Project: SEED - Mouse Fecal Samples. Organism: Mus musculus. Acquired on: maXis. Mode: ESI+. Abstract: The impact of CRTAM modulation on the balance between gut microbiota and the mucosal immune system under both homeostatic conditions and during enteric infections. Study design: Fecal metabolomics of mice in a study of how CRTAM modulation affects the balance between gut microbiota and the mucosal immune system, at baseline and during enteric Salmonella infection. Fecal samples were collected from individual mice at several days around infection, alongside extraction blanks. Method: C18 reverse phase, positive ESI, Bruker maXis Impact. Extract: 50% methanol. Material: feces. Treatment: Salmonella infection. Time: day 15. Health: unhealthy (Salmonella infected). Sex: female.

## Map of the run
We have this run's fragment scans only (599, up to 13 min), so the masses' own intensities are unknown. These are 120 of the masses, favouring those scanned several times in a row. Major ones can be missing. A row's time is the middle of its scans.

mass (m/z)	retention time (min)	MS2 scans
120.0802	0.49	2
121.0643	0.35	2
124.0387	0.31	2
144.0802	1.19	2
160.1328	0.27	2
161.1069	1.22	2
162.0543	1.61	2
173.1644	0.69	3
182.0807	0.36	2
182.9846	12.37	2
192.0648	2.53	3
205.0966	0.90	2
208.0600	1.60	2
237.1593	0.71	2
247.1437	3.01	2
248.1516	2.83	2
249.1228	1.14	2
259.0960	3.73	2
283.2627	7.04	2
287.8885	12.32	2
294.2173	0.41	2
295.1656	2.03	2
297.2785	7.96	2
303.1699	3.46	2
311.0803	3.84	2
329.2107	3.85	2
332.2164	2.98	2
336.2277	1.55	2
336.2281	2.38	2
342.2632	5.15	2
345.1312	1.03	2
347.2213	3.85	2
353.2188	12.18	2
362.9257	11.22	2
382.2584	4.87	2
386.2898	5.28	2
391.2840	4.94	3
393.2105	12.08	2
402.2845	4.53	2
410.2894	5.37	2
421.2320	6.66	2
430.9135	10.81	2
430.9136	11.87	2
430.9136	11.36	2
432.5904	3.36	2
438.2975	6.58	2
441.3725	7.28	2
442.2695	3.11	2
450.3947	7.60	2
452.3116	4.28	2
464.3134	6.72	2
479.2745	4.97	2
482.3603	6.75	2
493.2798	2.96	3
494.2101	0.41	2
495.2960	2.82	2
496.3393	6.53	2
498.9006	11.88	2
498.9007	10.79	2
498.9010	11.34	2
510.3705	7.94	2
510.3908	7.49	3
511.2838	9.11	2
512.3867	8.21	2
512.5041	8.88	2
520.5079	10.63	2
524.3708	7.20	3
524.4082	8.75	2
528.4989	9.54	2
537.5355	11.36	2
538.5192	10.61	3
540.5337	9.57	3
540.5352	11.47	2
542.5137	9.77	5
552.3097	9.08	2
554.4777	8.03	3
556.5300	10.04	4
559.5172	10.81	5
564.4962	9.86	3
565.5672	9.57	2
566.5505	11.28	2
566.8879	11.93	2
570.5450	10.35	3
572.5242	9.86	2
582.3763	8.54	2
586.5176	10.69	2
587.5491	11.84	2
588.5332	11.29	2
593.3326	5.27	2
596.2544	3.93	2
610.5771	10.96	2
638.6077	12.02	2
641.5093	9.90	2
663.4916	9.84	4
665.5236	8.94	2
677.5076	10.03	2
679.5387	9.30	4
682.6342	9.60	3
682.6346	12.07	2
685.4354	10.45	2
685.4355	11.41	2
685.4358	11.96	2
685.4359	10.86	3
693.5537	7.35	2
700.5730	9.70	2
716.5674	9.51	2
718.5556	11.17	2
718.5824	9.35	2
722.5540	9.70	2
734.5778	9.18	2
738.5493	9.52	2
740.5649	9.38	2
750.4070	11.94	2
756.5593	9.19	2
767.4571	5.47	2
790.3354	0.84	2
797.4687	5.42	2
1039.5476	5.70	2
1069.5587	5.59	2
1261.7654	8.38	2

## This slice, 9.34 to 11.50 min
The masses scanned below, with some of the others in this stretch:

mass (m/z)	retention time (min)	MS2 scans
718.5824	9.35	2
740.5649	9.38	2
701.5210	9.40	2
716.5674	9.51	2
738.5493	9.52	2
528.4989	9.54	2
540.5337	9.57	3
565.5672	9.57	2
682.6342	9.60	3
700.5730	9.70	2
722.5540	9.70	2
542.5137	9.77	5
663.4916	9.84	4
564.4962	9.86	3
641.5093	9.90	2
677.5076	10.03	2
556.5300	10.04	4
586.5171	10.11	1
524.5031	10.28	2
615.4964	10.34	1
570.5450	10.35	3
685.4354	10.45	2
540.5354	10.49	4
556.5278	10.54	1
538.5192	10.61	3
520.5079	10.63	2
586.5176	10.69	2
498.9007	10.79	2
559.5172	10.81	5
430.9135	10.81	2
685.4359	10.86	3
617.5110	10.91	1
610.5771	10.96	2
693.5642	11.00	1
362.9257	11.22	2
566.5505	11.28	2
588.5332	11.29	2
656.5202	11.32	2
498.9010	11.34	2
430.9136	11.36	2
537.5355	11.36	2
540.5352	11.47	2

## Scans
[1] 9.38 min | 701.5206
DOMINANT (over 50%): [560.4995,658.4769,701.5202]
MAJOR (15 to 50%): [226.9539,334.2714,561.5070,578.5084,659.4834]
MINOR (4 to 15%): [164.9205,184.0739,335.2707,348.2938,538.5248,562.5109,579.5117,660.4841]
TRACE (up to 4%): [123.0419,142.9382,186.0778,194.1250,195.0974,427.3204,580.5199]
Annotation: Likely formula C36H75N2O7P ([M+Na]+, ion C36H75N2NaO7P+). Confidence 0.94. Likely class: Organic phosphoric acids and derivatives.
Annotated peaks:
701.5202 C36H75N2NaO7P+ precursor
658.4769 C34H70NNaO7P+ (loss of C2H5N)
578.5084 C34H69NNaO4+ (loss of C2H6NO3P)
560.4995 C34H67NNaO3+ (loss of C2H8NO4P)

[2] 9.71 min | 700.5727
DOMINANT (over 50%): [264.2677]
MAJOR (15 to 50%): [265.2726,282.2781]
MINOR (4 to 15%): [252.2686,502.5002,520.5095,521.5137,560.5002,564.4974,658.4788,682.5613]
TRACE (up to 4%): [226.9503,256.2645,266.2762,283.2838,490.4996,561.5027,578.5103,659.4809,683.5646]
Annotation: hexosylceramide; HexCer 18:1;O2/16:0; C40H77NO8; [M+H]+.
Annotated peaks:
682.5613 C40H76NO7+ (loss of H2O)
564.4974 C35H66NO4+ (loss of C5H12O4)
282.2781 C18H36NO+
264.2677 C18H34N+
252.2686 C17H34N+

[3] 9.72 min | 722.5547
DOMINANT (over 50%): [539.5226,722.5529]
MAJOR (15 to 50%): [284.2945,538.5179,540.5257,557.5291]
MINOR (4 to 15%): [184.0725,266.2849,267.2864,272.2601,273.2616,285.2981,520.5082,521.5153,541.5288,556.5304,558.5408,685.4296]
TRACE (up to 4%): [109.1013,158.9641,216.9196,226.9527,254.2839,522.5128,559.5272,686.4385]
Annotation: Elutes with scan 2, and together they fit one molecule, C40H77NO8, as [M+H]+ there and [M+Na]+ here. Without that clue: Tentative composition C42H76NO8+.
Annotated peaks:
722.5529 C42H76NO8+ precursor
558.5408 C34H72NO4+ (loss of C8H4O4)
557.5291 C38H69O2+ (loss of C4H7NO6)
538.5179 C34H68NO3+ (loss of C8H8O5)
520.5082 C34H66NO2+
284.2945 C18H38NO+

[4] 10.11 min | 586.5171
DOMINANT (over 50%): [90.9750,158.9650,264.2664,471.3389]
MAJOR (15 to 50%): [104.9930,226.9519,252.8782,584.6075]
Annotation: Tentatively the lipid Cer 38:5;O2 (C38H67NO3, [M+H]+). Some main peaks are unassigned, so the spectrum may be mixed.

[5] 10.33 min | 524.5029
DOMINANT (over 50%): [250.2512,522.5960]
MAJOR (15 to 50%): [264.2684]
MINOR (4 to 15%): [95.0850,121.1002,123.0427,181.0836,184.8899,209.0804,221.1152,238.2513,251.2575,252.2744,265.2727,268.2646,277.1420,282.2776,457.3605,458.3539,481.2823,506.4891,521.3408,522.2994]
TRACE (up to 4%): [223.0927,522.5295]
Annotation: The ion is C33H66NO3+.

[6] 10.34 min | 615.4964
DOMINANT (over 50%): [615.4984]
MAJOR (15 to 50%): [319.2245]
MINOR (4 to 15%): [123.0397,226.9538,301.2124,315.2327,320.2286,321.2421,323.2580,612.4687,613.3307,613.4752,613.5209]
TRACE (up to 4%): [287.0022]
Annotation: Tentative composition C39H67O5+.

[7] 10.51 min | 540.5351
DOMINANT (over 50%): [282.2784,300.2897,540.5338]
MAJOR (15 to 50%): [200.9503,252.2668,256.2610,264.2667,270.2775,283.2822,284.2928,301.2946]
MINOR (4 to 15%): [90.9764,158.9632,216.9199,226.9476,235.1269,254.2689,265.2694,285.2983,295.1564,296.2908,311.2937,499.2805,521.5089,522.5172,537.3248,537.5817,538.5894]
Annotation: Likely formula C34H69NO3 ([M+H]+, ion C34H70NO3+). Confidence 0.71.
Annotated peaks:
540.5338 C34H70NO3+ precursor
311.2937 C20H39O2+
300.2897 C18H38NO2+
284.2928 C18H38NO+
282.2784 C18H36NO+
270.2775 C17H36NO+
264.2667 C18H34N+
252.2668 C17H34N+

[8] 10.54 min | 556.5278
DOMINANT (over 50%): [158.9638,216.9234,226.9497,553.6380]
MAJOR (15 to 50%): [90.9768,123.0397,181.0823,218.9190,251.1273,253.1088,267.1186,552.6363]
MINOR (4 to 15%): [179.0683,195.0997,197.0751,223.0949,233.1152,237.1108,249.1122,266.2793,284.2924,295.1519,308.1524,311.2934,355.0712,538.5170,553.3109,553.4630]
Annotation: Tentative composition C34H70NO4+. This scan alone may not settle the call. Some main peaks are unassigned, so the spectrum may be mixed.

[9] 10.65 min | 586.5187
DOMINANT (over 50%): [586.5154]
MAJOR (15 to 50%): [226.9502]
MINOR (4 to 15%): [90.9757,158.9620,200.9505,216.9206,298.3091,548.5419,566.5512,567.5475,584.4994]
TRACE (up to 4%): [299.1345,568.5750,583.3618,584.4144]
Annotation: Likely inorganic or metal-containing ion. Confidence 0.80.

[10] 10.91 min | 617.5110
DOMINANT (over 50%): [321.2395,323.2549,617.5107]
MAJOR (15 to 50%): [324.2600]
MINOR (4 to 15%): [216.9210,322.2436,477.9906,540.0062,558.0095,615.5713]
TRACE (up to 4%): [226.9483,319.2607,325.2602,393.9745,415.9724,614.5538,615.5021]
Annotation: Tentative composition C37H70NaO5+. This scan alone may not settle the call. Confidence 0.72.
Annotated peaks:
617.5107 C37H70NaO5+ precursor
323.2549 C18H36NaO3+
321.2395 C18H34NaO3+

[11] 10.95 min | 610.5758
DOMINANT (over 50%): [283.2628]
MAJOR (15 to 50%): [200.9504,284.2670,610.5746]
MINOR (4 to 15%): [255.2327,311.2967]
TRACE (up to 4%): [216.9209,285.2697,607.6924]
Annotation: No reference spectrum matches. Ranked ion formulas (unconfirmed): C38H76NO4+, score 0.23.

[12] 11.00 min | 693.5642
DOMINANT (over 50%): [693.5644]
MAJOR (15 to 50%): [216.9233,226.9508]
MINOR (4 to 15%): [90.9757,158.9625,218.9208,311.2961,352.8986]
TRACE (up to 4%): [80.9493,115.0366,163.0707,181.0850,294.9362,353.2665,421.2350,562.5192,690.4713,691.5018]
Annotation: Likely inorganic or metal-containing ion. Confidence 0.80.

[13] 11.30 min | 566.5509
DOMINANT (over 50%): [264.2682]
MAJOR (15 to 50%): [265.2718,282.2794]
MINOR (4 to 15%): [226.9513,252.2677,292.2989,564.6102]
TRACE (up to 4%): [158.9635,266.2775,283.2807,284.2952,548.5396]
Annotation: ceramide; Cer 18:1;O2/18:0; C36H71NO3; [M+H]+.
Annotated peaks:
292.2989 C20H38N+
264.2682 C18H34N+
252.2677 C17H34N+

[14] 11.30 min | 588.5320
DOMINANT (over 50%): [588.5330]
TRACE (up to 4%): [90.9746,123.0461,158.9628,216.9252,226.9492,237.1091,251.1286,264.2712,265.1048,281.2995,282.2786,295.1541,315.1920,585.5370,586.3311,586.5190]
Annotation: Appears at about the same time as scan 13, and the two masses fit one molecule, C36H71NO3, as [M+H]+ there and [M+Na]+ here. Going by this scan only: Tentative composition C38H70NO3+. This scan alone may not settle the call.

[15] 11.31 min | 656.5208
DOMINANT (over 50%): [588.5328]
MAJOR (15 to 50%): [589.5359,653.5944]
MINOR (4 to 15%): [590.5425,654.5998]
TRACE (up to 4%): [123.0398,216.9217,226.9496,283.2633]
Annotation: Likely inorganic or metal-containing ion. Confidence 0.80.

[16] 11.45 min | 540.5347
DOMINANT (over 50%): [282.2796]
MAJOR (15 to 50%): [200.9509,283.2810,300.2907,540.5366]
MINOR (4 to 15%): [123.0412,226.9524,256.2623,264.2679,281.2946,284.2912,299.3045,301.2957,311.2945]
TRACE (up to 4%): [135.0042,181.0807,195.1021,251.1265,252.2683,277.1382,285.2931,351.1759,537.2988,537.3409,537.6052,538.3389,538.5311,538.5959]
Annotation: Tentative composition C34H70NO3+.

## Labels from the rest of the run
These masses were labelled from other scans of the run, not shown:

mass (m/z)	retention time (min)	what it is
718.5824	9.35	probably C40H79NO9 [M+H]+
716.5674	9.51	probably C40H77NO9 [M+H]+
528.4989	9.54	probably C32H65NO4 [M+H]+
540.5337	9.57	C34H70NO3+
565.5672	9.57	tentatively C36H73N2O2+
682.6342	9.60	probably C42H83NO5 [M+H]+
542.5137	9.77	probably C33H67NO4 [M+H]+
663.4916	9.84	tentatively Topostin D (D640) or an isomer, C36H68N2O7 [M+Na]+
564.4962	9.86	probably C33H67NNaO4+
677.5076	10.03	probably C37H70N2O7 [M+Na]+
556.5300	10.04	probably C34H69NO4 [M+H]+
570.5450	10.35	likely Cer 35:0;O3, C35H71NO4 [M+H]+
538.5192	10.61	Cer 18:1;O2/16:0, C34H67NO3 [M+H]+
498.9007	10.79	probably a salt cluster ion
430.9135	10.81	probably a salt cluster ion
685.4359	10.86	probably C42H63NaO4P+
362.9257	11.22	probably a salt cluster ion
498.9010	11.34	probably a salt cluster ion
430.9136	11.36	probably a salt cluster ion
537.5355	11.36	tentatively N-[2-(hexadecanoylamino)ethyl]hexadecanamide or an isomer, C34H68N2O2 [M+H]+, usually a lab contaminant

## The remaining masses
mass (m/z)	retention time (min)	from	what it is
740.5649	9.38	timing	probably [M+Na]+ of the molecule that gives 718.5824 (C40H79NO9)
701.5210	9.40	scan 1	probably C36H75N2O7P [M+Na]+
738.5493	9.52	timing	probably [M+Na]+ of the molecule that gives 716.5674 (C40H77NO9)
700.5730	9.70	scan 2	HexCer 18:1;O2/16:0, C40H77NO8 [M+H]+
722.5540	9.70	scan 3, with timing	tentatively C42H76NO8+, though it may just be [M+Na]+ of the molecule that gives 700.5730 (HexCer 18:1;O2/16:0)
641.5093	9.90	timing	probably [M+H]+ of the molecule that gives 663.4916 (tentatively Topostin D (D640) or an isomer)
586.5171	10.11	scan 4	tentatively Cer 38:5;O2, C38H67NO3 [M+H]+ (the spectrum may be mixed)
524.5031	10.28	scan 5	probably C33H66NO3+
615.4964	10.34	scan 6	tentatively C39H67O5+
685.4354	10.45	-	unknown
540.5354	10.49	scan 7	probably C34H69NO3 [M+H]+
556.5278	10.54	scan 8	tentatively C34H70NO4+ (the spectrum may be mixed)
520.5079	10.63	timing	probably [M+H-H2O]+ of the molecule that gives 538.5192 (Cer 18:1;O2/16:0)
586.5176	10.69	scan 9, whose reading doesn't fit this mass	unknown
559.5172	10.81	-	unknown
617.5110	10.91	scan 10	tentatively C37H70NaO5+
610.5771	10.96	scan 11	unknown
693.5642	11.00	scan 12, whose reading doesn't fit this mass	unknown
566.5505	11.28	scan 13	Cer 18:1;O2/18:0, C36H71NO3 [M+H]+
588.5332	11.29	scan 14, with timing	tentatively C38H70NO3+, though it may just be [M+Na]+ of the molecule that gives 566.5505 (Cer 18:1;O2/18:0)
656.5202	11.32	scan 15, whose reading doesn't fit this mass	unknown
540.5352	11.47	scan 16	tentatively C34H70NO3+

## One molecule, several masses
- At 9.35 min, 2 masses probably come from one molecule, C40H79NO9: 718.5824 [M+H]+ and 740.5649 [M+Na]+.
- At 9.51 min, 2 masses probably come from one molecule, C40H77NO9: 716.5674 [M+H]+ and 738.5493 [M+Na]+.
- At 9.84 min, 2 masses probably come from one molecule, tentatively Topostin D (D640) or an isomer (C36H68N2O7): 663.4916 [M+Na]+ and 641.5093 [M+H]+.
- At 10.61 min, 2 masses probably come from one molecule, Cer 18:1;O2/16:0 (C34H67NO3): 538.5192 [M+H]+ and 520.5079 [M+H-H2O]+.